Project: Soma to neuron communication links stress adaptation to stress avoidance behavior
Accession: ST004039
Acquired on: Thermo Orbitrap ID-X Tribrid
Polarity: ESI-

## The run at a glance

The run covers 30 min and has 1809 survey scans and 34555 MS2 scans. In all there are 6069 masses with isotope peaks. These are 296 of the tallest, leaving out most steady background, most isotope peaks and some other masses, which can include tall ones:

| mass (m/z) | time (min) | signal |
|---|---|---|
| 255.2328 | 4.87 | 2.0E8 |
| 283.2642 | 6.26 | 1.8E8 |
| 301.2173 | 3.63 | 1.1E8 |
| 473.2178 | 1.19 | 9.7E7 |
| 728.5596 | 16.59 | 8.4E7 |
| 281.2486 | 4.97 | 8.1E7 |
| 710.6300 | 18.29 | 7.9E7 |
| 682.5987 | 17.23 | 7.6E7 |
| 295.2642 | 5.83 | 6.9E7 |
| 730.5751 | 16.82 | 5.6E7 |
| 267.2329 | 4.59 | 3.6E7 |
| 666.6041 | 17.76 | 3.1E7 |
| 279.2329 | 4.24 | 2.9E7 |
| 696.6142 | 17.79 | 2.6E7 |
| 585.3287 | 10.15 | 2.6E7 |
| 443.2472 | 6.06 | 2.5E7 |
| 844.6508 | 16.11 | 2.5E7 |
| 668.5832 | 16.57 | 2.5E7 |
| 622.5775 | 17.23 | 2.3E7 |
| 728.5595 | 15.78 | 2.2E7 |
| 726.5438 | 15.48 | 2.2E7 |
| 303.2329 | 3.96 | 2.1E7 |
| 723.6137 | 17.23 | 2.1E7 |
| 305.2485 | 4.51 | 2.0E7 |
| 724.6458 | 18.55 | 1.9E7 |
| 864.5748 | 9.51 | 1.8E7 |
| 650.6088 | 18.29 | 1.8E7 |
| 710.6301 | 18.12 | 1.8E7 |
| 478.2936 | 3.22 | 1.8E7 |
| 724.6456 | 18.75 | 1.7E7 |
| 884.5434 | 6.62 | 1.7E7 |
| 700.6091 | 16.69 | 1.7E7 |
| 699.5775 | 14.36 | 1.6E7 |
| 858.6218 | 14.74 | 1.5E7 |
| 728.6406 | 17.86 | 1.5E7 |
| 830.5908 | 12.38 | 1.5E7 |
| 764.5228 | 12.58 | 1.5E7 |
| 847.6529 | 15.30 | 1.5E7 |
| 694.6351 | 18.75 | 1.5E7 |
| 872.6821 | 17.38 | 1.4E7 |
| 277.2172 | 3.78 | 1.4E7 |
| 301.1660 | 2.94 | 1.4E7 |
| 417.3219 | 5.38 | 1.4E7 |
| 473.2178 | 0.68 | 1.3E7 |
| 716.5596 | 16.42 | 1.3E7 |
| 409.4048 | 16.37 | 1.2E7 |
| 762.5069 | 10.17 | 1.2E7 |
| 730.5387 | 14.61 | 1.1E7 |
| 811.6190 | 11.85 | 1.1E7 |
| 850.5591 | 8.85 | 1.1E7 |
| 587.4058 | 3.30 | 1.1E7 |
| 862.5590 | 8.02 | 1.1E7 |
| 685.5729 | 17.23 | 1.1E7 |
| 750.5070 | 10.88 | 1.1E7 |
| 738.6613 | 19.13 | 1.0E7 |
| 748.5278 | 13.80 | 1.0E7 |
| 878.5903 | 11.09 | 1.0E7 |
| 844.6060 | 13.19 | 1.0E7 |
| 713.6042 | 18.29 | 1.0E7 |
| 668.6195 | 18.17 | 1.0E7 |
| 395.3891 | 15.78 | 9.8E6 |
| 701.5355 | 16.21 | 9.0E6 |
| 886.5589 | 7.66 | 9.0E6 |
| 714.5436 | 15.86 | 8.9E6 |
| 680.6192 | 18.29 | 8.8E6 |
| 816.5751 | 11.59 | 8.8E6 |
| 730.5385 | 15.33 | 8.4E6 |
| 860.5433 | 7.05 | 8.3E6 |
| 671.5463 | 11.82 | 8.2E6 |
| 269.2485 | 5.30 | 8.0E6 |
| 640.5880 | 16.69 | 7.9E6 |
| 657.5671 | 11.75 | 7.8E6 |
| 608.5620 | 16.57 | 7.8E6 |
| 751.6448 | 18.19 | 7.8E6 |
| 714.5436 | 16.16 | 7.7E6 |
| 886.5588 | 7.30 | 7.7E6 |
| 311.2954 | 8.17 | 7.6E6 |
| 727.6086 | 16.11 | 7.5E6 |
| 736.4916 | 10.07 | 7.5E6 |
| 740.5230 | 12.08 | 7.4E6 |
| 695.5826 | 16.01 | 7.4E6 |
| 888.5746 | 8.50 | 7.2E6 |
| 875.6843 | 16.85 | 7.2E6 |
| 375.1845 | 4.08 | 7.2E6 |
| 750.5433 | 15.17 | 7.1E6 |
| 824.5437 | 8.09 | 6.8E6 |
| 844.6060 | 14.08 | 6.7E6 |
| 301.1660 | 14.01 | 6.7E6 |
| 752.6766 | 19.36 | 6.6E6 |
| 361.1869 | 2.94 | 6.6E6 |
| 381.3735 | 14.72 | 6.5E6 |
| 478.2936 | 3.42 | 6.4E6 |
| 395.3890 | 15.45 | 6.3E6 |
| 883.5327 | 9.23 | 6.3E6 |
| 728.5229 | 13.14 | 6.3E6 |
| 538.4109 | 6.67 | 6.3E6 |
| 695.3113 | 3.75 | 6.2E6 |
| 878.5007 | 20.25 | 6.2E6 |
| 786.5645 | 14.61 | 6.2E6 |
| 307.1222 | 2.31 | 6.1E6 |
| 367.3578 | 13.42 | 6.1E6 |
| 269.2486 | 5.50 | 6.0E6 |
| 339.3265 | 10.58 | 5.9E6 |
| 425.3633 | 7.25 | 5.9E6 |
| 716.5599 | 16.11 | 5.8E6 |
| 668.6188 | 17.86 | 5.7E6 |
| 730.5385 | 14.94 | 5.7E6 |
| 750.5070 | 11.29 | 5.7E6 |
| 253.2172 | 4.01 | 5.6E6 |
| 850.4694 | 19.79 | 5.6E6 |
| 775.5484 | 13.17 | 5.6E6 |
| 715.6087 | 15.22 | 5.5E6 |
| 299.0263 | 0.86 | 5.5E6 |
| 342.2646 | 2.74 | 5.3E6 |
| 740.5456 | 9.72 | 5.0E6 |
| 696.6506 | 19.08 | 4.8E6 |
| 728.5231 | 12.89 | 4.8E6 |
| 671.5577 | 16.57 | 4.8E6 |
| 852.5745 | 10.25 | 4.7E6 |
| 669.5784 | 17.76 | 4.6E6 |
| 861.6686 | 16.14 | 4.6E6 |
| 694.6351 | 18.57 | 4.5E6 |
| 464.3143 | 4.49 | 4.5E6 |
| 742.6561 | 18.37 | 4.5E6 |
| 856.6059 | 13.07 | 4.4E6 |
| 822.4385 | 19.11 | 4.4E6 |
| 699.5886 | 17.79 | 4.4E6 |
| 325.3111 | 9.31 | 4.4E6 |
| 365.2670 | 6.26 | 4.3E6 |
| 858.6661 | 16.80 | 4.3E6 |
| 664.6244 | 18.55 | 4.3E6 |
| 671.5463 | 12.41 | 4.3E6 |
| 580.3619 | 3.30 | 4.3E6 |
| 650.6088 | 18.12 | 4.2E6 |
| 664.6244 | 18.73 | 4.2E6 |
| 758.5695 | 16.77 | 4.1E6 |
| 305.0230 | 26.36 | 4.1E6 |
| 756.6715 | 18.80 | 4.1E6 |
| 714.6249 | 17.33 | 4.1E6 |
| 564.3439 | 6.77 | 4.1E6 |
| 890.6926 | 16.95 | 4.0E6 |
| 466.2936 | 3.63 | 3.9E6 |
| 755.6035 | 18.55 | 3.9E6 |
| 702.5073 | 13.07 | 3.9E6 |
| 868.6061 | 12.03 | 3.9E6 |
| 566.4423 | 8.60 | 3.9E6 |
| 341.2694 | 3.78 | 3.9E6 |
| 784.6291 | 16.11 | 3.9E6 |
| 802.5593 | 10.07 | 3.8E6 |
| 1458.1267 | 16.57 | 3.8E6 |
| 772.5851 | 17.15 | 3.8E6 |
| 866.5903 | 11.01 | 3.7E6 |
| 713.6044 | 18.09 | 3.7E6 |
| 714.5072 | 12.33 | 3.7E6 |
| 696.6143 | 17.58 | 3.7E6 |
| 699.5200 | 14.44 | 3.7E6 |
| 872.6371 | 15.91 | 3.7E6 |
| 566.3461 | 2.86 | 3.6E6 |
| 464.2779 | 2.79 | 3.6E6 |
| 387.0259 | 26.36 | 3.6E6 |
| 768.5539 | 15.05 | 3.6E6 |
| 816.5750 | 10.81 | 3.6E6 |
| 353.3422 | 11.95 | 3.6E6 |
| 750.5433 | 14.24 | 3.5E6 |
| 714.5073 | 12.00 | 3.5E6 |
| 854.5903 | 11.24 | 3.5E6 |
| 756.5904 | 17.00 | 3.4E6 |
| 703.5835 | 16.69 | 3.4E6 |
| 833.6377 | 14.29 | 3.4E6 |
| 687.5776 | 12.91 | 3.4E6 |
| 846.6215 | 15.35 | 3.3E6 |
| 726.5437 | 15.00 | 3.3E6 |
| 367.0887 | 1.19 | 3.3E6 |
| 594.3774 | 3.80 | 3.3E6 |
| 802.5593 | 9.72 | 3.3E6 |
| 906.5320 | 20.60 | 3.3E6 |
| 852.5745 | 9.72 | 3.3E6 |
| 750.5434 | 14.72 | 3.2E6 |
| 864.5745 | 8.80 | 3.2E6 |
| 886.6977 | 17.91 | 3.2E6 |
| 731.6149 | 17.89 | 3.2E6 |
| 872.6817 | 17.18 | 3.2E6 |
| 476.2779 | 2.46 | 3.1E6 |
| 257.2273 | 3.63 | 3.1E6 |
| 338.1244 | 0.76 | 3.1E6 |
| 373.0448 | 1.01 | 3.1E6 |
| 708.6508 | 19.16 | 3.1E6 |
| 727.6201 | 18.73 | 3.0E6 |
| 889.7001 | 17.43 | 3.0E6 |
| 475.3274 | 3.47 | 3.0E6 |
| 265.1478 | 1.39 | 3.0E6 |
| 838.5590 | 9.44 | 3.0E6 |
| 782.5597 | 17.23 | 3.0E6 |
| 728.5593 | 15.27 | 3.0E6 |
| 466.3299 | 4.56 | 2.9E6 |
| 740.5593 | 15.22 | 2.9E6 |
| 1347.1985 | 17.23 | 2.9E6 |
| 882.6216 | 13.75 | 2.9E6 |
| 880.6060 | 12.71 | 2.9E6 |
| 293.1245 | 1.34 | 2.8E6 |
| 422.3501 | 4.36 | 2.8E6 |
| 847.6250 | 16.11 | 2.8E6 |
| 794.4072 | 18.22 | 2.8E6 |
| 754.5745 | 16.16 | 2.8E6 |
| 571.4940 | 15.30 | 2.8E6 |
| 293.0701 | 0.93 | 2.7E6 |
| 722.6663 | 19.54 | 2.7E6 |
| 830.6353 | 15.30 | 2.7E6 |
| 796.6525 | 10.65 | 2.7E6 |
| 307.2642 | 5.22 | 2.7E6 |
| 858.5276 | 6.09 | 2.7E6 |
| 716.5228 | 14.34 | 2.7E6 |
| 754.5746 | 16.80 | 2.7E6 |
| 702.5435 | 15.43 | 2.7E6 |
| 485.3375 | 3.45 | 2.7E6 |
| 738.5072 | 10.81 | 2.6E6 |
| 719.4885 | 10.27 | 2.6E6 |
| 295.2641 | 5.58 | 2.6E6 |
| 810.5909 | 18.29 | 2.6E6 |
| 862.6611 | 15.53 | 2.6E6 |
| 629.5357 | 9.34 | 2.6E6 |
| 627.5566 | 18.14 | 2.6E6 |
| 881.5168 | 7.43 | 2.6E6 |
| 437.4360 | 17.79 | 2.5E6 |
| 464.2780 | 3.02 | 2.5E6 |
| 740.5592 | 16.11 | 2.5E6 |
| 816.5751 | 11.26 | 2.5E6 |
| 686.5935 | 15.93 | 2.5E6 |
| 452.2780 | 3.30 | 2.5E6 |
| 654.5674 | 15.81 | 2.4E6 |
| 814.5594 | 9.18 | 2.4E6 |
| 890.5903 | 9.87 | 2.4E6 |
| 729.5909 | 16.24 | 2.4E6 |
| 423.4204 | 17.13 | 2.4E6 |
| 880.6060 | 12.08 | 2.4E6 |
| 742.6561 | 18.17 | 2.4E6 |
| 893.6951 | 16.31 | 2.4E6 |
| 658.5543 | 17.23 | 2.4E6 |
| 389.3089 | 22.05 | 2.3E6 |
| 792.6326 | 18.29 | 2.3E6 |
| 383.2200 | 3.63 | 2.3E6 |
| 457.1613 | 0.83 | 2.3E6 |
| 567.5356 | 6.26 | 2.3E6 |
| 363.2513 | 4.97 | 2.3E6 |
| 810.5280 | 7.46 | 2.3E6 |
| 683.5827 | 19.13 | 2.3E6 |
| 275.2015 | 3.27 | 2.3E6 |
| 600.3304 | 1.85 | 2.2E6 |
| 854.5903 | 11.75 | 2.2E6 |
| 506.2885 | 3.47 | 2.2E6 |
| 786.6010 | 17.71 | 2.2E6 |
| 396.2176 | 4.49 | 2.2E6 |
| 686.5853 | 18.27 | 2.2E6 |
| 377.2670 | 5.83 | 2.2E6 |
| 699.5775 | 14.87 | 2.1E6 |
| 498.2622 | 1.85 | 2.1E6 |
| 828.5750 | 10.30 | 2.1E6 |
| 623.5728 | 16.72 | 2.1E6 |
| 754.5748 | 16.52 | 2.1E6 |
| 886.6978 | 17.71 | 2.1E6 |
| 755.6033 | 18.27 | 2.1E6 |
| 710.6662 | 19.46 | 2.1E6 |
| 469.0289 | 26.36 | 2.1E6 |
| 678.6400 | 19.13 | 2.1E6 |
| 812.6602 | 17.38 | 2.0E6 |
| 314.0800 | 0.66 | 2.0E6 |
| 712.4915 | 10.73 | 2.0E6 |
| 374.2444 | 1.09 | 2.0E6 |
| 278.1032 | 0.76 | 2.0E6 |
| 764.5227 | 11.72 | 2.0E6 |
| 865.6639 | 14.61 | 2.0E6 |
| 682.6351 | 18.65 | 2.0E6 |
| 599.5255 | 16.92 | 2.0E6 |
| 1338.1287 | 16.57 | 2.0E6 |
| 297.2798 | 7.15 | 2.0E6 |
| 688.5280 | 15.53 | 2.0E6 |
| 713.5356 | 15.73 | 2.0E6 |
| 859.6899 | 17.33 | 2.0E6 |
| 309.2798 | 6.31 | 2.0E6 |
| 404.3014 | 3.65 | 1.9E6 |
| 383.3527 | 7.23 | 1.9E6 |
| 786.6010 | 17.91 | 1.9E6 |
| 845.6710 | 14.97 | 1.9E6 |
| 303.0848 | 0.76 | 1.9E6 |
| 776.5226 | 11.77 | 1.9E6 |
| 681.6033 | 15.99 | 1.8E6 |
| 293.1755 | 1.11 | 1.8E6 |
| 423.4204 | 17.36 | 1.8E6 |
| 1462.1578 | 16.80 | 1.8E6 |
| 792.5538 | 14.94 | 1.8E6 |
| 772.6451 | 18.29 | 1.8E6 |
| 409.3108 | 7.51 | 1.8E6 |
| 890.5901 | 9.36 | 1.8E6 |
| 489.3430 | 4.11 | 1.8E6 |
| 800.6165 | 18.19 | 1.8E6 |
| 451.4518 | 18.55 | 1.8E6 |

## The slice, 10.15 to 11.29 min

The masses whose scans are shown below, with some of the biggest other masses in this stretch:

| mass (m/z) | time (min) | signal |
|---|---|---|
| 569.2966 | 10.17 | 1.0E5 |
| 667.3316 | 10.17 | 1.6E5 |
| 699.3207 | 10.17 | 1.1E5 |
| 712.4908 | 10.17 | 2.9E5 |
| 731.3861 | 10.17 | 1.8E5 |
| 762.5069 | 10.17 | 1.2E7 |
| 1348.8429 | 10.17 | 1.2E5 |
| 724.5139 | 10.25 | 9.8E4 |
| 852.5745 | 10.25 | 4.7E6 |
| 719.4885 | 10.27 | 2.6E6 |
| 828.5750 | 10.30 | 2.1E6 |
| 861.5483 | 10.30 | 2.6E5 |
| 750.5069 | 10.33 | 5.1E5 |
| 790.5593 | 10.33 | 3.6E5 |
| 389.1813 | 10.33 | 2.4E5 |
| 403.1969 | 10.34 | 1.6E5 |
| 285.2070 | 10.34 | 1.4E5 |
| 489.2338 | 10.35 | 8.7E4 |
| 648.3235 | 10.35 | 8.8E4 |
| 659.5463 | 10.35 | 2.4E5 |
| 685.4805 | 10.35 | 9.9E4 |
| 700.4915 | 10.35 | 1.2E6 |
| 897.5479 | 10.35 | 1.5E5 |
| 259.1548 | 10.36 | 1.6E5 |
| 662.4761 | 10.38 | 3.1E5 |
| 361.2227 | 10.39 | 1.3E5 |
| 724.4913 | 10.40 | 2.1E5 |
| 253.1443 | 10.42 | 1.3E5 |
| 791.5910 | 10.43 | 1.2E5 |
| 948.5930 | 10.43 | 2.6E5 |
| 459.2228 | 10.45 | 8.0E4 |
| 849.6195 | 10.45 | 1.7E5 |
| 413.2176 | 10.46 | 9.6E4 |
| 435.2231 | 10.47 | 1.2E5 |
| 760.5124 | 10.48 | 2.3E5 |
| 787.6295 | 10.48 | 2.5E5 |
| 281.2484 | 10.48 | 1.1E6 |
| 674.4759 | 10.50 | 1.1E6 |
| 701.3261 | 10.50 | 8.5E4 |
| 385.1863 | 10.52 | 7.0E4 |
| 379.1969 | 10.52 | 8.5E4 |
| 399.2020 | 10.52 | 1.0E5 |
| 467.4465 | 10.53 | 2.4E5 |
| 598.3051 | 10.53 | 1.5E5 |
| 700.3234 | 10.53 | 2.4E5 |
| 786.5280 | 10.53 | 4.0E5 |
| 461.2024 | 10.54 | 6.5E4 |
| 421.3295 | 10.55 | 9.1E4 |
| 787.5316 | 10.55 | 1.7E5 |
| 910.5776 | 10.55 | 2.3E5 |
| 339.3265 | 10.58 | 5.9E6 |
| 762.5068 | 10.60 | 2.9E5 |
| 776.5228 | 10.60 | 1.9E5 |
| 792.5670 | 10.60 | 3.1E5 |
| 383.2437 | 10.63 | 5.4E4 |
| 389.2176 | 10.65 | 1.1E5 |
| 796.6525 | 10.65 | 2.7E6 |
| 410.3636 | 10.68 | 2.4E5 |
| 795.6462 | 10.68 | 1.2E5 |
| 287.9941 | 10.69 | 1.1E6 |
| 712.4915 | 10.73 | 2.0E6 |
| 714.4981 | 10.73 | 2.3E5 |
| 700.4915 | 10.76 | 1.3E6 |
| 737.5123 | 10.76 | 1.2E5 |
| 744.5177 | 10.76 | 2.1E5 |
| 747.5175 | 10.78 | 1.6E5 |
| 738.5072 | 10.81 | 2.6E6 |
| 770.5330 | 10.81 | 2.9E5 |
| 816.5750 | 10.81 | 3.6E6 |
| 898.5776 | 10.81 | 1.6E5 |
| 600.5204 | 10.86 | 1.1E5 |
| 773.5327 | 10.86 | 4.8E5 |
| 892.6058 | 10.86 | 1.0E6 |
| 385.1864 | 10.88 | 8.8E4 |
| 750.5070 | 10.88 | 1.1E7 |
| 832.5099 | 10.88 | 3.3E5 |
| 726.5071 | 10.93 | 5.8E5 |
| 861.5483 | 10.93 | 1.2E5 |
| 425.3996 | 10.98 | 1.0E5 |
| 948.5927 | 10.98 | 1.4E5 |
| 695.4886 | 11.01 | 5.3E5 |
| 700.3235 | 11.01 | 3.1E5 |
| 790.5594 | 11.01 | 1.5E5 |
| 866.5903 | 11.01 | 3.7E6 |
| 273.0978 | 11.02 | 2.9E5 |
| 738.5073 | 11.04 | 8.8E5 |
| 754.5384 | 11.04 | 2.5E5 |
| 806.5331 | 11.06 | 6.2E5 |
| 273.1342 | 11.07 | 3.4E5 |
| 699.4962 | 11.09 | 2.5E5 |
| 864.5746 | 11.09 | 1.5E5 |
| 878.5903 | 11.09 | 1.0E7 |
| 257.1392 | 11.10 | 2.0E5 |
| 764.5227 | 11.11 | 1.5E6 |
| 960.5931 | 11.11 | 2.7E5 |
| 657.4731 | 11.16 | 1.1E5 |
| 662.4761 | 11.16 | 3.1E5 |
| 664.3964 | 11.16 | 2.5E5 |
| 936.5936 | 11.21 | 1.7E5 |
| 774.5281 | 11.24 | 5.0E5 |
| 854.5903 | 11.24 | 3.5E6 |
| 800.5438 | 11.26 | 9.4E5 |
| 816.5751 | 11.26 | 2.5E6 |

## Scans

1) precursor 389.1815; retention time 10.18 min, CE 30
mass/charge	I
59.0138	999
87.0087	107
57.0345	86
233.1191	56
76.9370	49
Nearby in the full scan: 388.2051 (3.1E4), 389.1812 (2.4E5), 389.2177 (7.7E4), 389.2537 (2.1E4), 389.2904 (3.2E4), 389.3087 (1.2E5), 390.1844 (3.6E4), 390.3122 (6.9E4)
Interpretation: Composition C18H29O9-; not identified further. Estimated probability 0.99.
Peak formulas, by exact mass:
- m/z 57.0345 C3H5O-
- m/z 59.0138 C2H3O2-
- m/z 87.0087 C3H3O3-

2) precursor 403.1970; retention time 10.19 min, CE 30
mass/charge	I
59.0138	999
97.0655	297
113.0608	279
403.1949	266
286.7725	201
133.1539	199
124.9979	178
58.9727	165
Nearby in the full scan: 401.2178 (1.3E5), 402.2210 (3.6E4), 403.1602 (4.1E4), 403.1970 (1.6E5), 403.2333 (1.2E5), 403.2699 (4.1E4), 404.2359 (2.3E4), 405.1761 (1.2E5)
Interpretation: Composition C19H31O9-; not identified further. Estimated probability 0.99.
Peak formulas, by exact mass:
- m/z 59.0138 C2H3O2-
- m/z 97.0655 C6H9O-
- m/z 113.0608 C6H9O2-
- m/z 403.1949 C19H31O9- (precursor)

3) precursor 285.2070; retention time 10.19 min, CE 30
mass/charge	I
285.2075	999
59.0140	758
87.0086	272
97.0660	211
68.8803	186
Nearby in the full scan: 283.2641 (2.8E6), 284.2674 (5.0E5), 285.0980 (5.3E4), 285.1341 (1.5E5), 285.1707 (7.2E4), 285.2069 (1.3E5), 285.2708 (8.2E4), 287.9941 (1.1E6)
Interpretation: Composition C16H29O4-; not identified further. Estimated probability 0.99.
Peak formulas, by exact mass:
- m/z 59.0140 C2H3O2-
- m/z 87.0086 C3H3O3-
- m/z 97.0660 C6H9O-
- m/z 285.2075 C16H29O4- (precursor)

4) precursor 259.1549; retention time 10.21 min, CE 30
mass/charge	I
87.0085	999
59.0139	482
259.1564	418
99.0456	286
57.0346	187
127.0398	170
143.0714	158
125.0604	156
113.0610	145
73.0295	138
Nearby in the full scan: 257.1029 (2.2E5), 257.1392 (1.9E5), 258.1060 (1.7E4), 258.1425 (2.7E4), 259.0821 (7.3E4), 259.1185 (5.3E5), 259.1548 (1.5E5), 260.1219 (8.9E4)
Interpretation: Composition C13H23O5-; not identified further. Estimated probability 1.00.
Peak formulas, by exact mass:
- m/z 57.0346 C3H5O-
- m/z 59.0139 C2H3O2-
- m/z 73.0295 C3H5O2-
- m/z 87.0085 C3H3O3-
- m/z 99.0456 C5H7O2-
- m/z 113.0610 C6H9O2-
- m/z 125.0604 C7H9O2-
- m/z 127.0398 C6H7O3-
- m/z 143.0714 C7H11O3-
- m/z 259.1564 C13H23O5- (precursor)

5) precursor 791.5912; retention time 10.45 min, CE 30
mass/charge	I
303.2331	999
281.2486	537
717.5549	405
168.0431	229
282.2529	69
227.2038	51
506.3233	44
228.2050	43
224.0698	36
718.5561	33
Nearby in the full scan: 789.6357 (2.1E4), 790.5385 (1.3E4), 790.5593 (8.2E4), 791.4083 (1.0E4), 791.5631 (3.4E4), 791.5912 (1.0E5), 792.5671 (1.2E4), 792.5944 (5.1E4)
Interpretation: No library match. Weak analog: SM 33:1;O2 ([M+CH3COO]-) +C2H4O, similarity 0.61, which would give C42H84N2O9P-. No formula scored well.

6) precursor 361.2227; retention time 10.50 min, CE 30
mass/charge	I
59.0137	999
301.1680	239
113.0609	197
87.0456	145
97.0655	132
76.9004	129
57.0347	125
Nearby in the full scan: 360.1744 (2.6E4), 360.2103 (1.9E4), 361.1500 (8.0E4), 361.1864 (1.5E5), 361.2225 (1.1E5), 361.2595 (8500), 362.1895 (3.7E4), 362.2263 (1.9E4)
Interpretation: Best ion formula, uncertain: C18H33O7-. Estimated probability 0.62. The spectrum may be mixed.
Peak formulas, by exact mass:
- m/z 57.0347 C3H5O-
- m/z 59.0137 C2H3O2-
- m/z 87.0456 C4H7O2-
- m/z 97.0655 C6H9O-
- m/z 113.0609 C6H9O2-

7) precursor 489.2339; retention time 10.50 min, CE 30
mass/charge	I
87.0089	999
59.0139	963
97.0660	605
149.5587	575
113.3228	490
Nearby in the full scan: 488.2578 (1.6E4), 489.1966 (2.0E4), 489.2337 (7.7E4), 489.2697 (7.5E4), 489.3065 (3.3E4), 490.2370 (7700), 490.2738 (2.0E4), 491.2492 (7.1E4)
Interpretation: Best ion formula, uncertain: C23H37O11-. This scan alone may not settle the call. Estimated probability 0.77. The spectrum may be mixed.
Peak formulas, by exact mass:
- m/z 59.0139 C2H3O2-
- m/z 87.0089 C3H3O3-
- m/z 97.0660 C6H9O-

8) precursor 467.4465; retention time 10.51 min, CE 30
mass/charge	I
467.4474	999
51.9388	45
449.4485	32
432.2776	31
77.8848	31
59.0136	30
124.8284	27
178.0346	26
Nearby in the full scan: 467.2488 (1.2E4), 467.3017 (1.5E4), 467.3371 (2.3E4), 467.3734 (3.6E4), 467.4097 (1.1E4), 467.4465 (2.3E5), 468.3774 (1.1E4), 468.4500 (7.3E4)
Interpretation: Best ion formula, uncertain: C30H59O3-. This scan alone may not settle the call.

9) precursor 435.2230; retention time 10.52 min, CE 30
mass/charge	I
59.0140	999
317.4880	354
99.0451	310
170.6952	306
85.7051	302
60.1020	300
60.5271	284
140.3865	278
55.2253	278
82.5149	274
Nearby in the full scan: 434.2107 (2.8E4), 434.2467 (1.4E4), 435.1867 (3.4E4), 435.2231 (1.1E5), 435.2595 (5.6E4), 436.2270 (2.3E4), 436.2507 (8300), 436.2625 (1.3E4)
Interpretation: Best ion formula, uncertain: C20H35O10-. This scan alone may not settle the call. Much of the strong signal is not assigned to this ion.

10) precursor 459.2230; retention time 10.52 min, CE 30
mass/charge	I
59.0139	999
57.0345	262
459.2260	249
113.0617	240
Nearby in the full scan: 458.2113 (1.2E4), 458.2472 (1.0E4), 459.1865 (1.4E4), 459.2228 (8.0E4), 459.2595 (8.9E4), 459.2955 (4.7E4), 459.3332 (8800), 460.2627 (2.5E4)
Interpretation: Composition C22H35O10-; not identified further. This scan alone may not settle the call. Estimated probability 0.91. The spectrum may be mixed.
Peak formulas, by exact mass:
- m/z 57.0345 C3H5O-
- m/z 59.0139 C2H3O2-
- m/z 113.0617 C6H9O2-
- m/z 459.2260 C22H35O10- (precursor)

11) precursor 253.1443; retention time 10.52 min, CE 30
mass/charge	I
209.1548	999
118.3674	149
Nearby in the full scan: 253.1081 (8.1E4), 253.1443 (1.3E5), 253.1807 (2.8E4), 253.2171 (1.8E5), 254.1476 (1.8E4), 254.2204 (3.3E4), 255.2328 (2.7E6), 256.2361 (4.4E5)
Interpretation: Likely formula C14H22O4 ([M-H]-, ion C14H21O4-). This scan alone may not settle the call. Estimated probability 0.81. The spectrum may be mixed.
Candidates for C14H22O4 [M-H]-, with the chance of each:
- C=C1C(=O)OC(CCCCCCCC)C1C(=O)O, p=0.23
- 4-methyl-2-octyl-5-oxo-2H-furan-3-carboxylic acid, CCCCCCCCC1OC(=O)C(C)=C1C(=O)O, p=0.03
- none of these, p=0.74
Peak formulas, by exact mass:
- m/z 209.1548 C13H21O2-

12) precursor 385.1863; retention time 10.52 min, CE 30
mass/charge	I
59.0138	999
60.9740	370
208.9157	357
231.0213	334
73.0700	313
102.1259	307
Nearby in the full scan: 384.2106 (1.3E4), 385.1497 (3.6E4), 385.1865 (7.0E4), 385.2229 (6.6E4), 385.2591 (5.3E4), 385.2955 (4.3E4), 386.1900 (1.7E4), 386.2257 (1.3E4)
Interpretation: Best ion formula, uncertain: C19H29O8-. This scan alone may not settle the call. The spectrum may be mixed.

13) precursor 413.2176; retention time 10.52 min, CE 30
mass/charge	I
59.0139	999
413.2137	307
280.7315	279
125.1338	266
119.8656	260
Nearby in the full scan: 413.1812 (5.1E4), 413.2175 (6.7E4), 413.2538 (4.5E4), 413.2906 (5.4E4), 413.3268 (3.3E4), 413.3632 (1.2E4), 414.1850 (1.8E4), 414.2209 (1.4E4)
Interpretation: Best ion formula, uncertain: C21H33O8-. Estimated probability 0.85. The spectrum may be mixed.
Peak formulas, by exact mass:
- m/z 59.0139 C2H3O2-
- m/z 125.1338 C9H17-
- m/z 413.2137 C21H33O8- (precursor)

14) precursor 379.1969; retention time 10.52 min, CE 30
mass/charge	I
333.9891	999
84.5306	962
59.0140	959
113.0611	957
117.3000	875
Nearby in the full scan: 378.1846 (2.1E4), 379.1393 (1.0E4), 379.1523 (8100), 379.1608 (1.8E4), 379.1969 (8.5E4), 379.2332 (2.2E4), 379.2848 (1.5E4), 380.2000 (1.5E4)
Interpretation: Composition C17H31O9-; not identified further. Much of the strong signal is not assigned to this ion.

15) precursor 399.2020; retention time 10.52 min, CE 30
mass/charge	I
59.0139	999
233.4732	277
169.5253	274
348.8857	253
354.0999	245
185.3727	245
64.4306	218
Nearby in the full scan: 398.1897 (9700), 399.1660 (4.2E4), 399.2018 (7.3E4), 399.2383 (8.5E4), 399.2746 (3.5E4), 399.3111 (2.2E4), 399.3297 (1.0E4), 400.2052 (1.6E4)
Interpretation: Best ion formula, uncertain: C20H31O8-. Much of the strong signal is not assigned to this ion. The spectrum may be mixed.

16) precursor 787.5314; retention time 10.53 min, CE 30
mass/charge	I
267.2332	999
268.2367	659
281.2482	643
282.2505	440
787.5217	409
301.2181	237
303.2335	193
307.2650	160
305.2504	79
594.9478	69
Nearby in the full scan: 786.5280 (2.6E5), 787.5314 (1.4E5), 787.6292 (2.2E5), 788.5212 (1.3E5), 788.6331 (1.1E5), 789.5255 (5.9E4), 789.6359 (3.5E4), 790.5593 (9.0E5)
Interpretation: Likely the lipid PE 36:3 (C41H76NO8P, [M+HCOO]-). The selected precursor is its M+1 isotope peak. Estimated probability 0.87. The spectrum may be mixed.

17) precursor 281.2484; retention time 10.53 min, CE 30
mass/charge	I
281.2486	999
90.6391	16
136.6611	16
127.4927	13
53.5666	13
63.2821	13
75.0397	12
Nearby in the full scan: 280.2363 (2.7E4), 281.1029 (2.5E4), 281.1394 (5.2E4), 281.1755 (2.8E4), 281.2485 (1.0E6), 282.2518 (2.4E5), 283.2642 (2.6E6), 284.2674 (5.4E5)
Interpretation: Composition C18H33O2-; not identified further. This scan alone may not settle the call.

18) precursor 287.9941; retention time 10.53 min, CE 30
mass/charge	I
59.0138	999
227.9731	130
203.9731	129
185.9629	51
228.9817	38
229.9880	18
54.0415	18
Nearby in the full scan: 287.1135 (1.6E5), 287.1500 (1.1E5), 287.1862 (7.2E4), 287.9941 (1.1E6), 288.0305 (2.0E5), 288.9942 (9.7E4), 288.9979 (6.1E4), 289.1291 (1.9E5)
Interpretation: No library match. Candidate ion formulas, none certain: C8H8N3O5P2-, score 0.68; C6H11NO8PS-, score 0.20. Top candidate: [M-H]- of C8H9N3O5P2. If C8H8N3O5P2-: assigned product ions: 227.9731 C6H4N3O3P2-, 203.9731 C4H4N3O3P2-, 59.0138 C2H3O2-. Losses from the precursor: C2H4O2 to 227.9731.

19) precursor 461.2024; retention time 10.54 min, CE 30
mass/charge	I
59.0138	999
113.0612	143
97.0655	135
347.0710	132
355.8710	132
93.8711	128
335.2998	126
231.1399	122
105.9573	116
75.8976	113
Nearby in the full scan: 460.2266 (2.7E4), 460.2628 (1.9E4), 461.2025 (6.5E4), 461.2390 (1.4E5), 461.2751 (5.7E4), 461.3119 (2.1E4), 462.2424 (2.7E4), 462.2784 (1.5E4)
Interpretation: Composition C21H33O11-; not identified further. This scan alone may not settle the call. Estimated probability 0.97. The spectrum may be mixed.
Peak formulas, by exact mass:
- m/z 59.0138 C2H3O2-
- m/z 97.0655 C6H9O-
- m/z 113.0612 C6H9O2-
- m/z 231.1399 C15H19O2-

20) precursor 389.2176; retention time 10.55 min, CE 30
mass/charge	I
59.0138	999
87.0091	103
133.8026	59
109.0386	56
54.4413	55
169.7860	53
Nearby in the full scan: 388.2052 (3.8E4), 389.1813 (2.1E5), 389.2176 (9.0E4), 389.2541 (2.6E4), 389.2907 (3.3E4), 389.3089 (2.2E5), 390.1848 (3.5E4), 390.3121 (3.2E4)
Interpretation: Composition C19H33O8-; not identified further. Estimated probability 0.93. The spectrum may be mixed.
Peak formulas, by exact mass:
- m/z 59.0138 C2H3O2-
- m/z 87.0091 C3H3O3-

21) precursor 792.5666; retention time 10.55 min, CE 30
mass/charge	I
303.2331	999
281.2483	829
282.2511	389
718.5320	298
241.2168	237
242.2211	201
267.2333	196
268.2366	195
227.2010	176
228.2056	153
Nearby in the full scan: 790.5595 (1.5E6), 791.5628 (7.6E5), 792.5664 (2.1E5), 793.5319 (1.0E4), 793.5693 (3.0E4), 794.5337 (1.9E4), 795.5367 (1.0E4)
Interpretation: Best ion formula, uncertain: C42H81NO10P-. The selected precursor is its M+2 isotope peak. Estimated probability 0.73.

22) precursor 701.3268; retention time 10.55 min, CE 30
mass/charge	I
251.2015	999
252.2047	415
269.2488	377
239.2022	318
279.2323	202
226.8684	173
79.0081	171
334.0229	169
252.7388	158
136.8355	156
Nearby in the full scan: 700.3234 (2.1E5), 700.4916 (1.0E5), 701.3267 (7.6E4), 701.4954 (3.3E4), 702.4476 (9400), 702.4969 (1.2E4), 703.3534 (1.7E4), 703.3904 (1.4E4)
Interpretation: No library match. No formula scored well.

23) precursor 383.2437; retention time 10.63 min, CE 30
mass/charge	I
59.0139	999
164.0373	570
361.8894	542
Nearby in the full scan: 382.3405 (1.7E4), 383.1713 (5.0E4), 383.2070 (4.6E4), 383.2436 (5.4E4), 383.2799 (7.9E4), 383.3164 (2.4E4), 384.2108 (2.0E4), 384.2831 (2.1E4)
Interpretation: Best ion formula, uncertain: C21H35O6-. The spectrum may be mixed.

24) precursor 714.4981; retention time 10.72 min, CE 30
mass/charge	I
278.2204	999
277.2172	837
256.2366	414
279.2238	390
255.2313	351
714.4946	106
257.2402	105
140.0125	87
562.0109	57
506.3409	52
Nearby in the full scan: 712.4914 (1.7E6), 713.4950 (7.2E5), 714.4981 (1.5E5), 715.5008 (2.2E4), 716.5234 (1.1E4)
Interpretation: Best ion formula, uncertain: C39H71NO8P-. The selected precursor is its M+2 isotope peak.

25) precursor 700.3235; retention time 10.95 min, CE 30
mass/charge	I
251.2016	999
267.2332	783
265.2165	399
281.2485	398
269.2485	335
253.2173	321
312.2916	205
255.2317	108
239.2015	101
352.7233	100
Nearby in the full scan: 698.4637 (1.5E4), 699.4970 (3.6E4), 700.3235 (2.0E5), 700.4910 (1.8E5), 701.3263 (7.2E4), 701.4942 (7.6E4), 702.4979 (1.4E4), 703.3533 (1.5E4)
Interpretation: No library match. Candidate ion formulas, none certain: C39H46N3O9-, score 0.42.

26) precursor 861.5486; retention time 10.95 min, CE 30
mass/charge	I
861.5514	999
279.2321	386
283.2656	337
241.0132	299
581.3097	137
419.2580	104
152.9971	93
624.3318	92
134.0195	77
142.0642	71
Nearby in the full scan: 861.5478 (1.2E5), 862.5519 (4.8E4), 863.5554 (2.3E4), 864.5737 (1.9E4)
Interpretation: Fragments are those of a phosphatidylinositol. Mass fits PI 18:0_18:2, C45H83O13P, as [M-H]-. Double-bond positions are not determined.
Peak formulas, by exact mass:
- m/z 279.2321 C18H31O2-
- m/z 581.3097 C27H50O11P-
- m/z 861.5514 C45H82O13P- (precursor)

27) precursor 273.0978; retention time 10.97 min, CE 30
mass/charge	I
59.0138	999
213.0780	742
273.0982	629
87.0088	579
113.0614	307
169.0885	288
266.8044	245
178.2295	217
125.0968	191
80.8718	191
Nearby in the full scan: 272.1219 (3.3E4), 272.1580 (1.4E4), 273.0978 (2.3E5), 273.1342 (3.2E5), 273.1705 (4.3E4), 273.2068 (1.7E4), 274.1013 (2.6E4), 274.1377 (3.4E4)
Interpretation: Composition C12H17O7-; not identified further. This scan alone may not settle the call. Estimated probability 0.97. The spectrum may be mixed.
Peak formulas, by exact mass:
- m/z 59.0138 C2H3O2-
- m/z 87.0088 C3H3O3-
- m/z 113.0614 C6H9O2-
- m/z 125.0968 C8H13O-
- m/z 273.0982 C12H17O7- (precursor)

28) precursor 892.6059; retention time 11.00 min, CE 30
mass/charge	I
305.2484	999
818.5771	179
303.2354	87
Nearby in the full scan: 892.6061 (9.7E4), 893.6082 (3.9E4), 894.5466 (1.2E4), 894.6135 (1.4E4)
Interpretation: Likely formula C48H84NO8P ([M+CH3COO]-, ion C50H87NO10P-). Estimated probability 0.96.
Peak formulas, by exact mass:
- m/z 305.2484 C20H33O2-

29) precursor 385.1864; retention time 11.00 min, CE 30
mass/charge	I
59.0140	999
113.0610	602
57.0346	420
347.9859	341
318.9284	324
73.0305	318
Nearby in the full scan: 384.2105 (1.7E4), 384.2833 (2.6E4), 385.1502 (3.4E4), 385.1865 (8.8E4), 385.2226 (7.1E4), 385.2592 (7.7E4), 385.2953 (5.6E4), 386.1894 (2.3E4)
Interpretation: Composition C19H29O8-; not identified further. Estimated probability 0.93.
Peak formulas, by exact mass:
- m/z 57.0346 C3H5O-
- m/z 59.0140 C2H3O2-
- m/z 113.0610 C6H9O2-

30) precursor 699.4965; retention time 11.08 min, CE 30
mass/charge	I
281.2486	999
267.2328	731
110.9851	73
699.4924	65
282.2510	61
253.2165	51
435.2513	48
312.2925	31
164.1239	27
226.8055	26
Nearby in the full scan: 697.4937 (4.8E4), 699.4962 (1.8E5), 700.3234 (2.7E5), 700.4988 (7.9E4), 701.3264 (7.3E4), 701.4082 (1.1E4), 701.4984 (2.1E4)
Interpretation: Likely formula C39H73O8P ([M-H]-, ion C39H72O8P-). Estimated probability 0.99.
Candidates for C39H73O8P [M-H]-, with the chance of each:
- CCCCCCCC=CCCCCCCCC(=O)OC(COC(=O)CCCCCCCC=CCCCCCCCC)COP(=O)(O)OC, p=0.21
- CCCCCCCC=CCCCCCCCC(=O)OCC(COP(=O)(O)OC)OC(=O)CCCCCCCC=CCCCCCCCC, p=0.21
- CCCCCCC=CCC=CCCCCCCCC(=O)OC(COC(=O)CCCCCCCCCCCCCCC)COP(=O)(O)OC, p=0.05
- none of these, p=0.53
Peak formulas, by exact mass:
- m/z 110.9851 CH4O4P-
- m/z 253.2165 C16H29O2-
- m/z 267.2328 C17H31O2-
- m/z 281.2486 C18H33O2-
- m/z 435.2513 C21H40O7P-
- m/z 699.4924 C39H72O8P- (precursor)

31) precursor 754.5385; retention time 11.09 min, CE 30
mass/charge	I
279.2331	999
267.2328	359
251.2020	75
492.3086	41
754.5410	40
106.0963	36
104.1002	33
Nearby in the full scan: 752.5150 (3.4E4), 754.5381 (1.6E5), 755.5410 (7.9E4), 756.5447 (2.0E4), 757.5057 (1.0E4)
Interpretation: Best ion formula, uncertain: C42H77NO8P-. Estimated probability 0.72.
Peak formulas, by exact mass:
- m/z 251.2020 C16H27O2-
- m/z 267.2328 C17H31O2-
- m/z 279.2331 C18H31O2-
- m/z 492.3086 C24H47NO7P-
- m/z 754.5410 C42H77NO8P- (precursor)

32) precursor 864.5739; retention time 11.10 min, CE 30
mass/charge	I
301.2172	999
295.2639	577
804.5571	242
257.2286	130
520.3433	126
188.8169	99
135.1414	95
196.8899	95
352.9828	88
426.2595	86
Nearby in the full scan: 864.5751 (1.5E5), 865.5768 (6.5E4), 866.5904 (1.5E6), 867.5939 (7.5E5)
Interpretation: phosphatidylcholine; PC 19:1_20:5; C47H82NO8P; [M+HCOO]-.
Peak formulas, by exact mass:
- m/z 295.2639 C19H35O2-
- m/z 301.2172 C20H29O2-
- m/z 804.5571 C46H79NO8P-

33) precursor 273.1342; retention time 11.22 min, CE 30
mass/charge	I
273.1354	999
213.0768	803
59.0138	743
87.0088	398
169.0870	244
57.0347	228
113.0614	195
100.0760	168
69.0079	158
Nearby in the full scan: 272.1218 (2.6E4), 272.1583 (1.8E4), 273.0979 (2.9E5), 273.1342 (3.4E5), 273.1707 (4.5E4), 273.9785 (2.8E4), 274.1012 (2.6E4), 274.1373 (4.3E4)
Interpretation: Composition C13H21O6-; not identified further. Estimated probability 1.00.
Peak formulas, by exact mass:
- m/z 57.0347 C3H5O-
- m/z 59.0138 C2H3O2-
- m/z 87.0088 C3H3O3-
- m/z 113.0614 C6H9O2-
- m/z 169.0870 C9H13O3-
- m/z 213.0768 C10H13O5-
- m/z 273.1354 C13H21O6- (precursor)

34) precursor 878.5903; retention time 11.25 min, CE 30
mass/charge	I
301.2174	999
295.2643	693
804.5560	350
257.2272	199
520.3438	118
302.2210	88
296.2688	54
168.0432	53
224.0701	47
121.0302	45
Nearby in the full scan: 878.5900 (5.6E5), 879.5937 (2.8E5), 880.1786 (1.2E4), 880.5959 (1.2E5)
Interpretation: phosphatidylcholine; PC 19:1_20:5; C47H82NO8P; [M+CH3COO]-.
Peak formulas, by exact mass:
- m/z 121.0302 C7H5O2-
- m/z 168.0432 C4H11NO4P-
- m/z 224.0701 C7H15NO5P-
- m/z 257.2272 C19H29-
- m/z 295.2643 C19H35O2-
- m/z 301.2174 C20H29O2-
- m/z 804.5560 C46H79NO8P-

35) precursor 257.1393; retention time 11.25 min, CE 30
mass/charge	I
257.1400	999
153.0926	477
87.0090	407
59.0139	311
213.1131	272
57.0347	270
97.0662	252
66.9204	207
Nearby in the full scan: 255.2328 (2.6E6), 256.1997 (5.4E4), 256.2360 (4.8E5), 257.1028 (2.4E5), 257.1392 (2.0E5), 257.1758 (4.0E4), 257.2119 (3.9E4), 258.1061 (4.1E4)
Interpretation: Composition C13H21O5-; not identified further. Estimated probability 1.00.
Peak formulas, by exact mass:
- m/z 57.0347 C3H5O-
- m/z 59.0139 C2H3O2-
- m/z 87.0090 C3H3O3-
- m/z 97.0662 C6H9O-
- m/z 153.0926 C9H13O2-
- m/z 213.1131 C11H17O4-
- m/z 257.1400 C13H21O5- (precursor)

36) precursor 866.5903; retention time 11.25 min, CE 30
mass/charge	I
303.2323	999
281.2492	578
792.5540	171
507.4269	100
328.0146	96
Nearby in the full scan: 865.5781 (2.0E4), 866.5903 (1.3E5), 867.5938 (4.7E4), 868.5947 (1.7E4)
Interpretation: [M+CH3COO]- of PC 18:1_20:4, C46H82NO8P (rule-based lipid annotation).
Peak formulas, by exact mass:
- m/z 281.2492 C18H33O2-
- m/z 303.2323 C20H31O2-
- m/z 507.4269 C28H59O7-
- m/z 792.5540 C45H79NO8P-

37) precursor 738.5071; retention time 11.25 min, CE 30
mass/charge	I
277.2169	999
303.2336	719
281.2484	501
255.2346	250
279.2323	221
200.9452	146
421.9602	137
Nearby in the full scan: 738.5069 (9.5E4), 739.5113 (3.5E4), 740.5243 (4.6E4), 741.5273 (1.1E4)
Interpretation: Likely formula C41H74NO8P ([M-H]-, ion C41H73NO8P-). Estimated probability 0.97.
Peak formulas, by exact mass:
- m/z 277.2169 C18H29O2-
- m/z 279.2323 C18H31O2-
- m/z 281.2484 C18H33O2-
- m/z 303.2336 C20H31O2-

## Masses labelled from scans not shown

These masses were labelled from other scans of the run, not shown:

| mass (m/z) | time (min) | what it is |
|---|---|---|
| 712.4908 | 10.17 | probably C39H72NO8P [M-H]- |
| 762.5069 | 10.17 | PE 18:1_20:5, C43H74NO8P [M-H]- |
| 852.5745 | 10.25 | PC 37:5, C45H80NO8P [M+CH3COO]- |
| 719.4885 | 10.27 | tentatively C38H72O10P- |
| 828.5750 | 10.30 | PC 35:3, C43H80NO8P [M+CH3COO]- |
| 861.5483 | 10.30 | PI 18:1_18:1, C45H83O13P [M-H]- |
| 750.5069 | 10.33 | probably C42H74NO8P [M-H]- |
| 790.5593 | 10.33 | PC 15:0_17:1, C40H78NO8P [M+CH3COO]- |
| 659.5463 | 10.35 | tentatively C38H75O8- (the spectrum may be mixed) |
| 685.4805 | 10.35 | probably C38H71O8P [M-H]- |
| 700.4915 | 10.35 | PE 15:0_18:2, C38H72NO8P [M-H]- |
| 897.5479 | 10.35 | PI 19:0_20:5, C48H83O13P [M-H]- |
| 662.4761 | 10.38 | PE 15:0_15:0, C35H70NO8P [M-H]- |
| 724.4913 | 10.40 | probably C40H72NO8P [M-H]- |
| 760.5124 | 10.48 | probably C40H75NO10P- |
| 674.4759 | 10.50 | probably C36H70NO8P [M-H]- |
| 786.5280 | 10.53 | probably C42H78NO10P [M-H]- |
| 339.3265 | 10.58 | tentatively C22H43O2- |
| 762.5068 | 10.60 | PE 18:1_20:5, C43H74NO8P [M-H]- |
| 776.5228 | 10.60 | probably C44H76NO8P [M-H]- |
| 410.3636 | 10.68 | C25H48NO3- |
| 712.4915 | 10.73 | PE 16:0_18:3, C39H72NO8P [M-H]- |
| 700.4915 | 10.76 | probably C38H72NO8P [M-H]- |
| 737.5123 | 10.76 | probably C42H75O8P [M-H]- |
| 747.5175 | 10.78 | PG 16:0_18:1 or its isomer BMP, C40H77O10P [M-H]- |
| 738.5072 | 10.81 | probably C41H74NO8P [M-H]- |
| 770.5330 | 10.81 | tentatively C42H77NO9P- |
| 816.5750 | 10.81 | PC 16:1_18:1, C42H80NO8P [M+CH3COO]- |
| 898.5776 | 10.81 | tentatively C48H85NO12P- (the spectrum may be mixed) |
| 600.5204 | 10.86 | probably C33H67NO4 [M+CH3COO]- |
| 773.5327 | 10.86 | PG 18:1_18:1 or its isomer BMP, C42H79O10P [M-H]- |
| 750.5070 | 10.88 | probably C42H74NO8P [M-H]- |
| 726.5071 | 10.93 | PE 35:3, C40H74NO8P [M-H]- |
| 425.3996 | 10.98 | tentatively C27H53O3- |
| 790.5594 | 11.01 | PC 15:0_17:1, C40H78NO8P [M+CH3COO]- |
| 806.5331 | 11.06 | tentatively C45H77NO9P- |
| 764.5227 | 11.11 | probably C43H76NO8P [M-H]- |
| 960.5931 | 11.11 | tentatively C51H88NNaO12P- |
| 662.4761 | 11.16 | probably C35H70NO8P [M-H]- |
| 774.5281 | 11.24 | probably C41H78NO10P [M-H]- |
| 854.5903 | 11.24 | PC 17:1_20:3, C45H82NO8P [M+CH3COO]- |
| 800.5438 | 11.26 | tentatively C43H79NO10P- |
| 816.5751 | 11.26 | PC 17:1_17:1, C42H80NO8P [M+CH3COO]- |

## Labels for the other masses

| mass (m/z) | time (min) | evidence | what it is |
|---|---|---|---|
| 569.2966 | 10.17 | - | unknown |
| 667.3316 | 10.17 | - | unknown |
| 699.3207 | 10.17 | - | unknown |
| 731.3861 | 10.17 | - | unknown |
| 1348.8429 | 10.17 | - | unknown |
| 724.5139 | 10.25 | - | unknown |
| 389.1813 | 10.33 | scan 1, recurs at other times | C18H29O9- (perhaps background, or a peak's tail) |
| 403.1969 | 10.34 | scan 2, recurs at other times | C19H31O9- (perhaps background, or a peak's tail) |
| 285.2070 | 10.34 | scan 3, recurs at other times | C16H29O4- (perhaps background, or a peak's tail) |
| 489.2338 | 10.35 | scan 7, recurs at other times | tentatively C23H37O11- (the spectrum may be mixed) (perhaps background, or a peak's tail) |
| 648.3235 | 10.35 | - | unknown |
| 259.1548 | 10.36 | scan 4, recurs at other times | C13H23O5- (perhaps background, or a peak's tail) |
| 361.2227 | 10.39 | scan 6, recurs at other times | tentatively C18H33O7- (the spectrum may be mixed) (perhaps background, or a peak's tail) |
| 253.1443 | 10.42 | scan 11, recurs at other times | probably C14H22O4 [M-H]- (the spectrum may be mixed) (perhaps background, or a peak's tail) |
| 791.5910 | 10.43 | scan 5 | unknown |
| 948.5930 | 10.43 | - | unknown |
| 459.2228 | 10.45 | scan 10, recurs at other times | probably C22H35O10- (the spectrum may be mixed) (perhaps background, or a peak's tail) |
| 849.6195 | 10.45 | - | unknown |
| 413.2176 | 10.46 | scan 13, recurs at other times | tentatively C21H33O8- (the spectrum may be mixed) (perhaps background, or a peak's tail) |
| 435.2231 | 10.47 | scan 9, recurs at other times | tentatively C20H35O10- (the spectrum may be mixed) (perhaps background, or a peak's tail) |
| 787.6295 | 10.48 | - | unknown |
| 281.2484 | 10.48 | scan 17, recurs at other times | probably C18H33O2- (perhaps background, or a peak's tail) |
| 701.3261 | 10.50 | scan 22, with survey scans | probably an isotope peak of 700.3234 |
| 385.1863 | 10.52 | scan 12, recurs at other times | tentatively C19H29O8- (the spectrum may be mixed) (perhaps background, or a peak's tail) |
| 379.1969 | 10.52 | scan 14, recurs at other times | probably C17H31O9- (the spectrum may be mixed) (perhaps background, or a peak's tail) |
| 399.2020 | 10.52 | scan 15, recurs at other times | tentatively C20H31O8- (the spectrum may be mixed) (perhaps background, or a peak's tail) |
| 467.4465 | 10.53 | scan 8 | tentatively C30H59O3- |
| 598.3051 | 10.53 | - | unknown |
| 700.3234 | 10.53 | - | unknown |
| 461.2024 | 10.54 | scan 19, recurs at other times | probably C21H33O11- (the spectrum may be mixed) (perhaps background, or a peak's tail) |
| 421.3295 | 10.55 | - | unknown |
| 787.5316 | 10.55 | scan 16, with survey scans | probably an isotope peak of 786.5280 |
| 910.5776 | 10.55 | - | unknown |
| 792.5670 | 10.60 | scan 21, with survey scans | probably an isotope peak of 790.5594 |
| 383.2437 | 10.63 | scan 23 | tentatively C21H35O6- (the spectrum may be mixed) |
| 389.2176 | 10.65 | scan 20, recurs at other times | C19H33O8- (the spectrum may be mixed) (perhaps background, or a peak's tail) |
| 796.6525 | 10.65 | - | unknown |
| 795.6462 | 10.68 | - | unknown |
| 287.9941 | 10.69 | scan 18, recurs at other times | unknown (perhaps background, or a peak's tail) |
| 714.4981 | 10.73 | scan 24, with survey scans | probably an isotope peak of 712.4915 |
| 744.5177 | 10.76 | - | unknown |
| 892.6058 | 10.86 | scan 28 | probably C48H84NO8P [M+CH3COO]- |
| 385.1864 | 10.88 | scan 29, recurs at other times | C19H29O8- (perhaps background, or a peak's tail) |
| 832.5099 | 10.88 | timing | probably [M-H+CH3COONa]- of the molecule that gives 750.5070 (C42H74NO8P) |
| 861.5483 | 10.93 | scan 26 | PI 18:0_18:2, C45H83O13P [M-H]- |
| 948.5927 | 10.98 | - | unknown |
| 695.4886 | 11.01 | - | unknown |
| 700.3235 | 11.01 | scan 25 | unknown |
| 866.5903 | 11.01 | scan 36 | PC 18:1_20:4, C46H82NO8P [M+CH3COO]- |
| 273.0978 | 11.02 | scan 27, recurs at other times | probably C12H17O7- (the spectrum may be mixed) (perhaps background, or a peak's tail) |
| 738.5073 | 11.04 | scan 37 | probably C41H74NO8P [M-H]- |
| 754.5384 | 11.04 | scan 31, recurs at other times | tentatively C42H77NO8P- (perhaps background, or a peak's tail) |
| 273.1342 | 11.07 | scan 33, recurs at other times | C13H21O6- (perhaps background, or a peak's tail) |
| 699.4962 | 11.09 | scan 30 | probably C39H73O8P [M-H]- |
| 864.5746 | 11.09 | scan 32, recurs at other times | PC 19:1_20:5, C47H82NO8P [M+HCOO]- (perhaps background, or a peak's tail) |
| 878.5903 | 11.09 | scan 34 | PC 19:1_20:5, C47H82NO8P [M+CH3COO]- |
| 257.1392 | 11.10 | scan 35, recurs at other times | C13H21O5- (perhaps background, or a peak's tail) |
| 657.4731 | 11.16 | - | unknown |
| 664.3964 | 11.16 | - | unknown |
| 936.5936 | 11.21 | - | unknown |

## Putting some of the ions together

- At 10.88 min, 2 masses probably come from one molecule, C42H74NO8P: 750.5070 [M-H]- and 832.5099 [M-H+CH3COONa]-.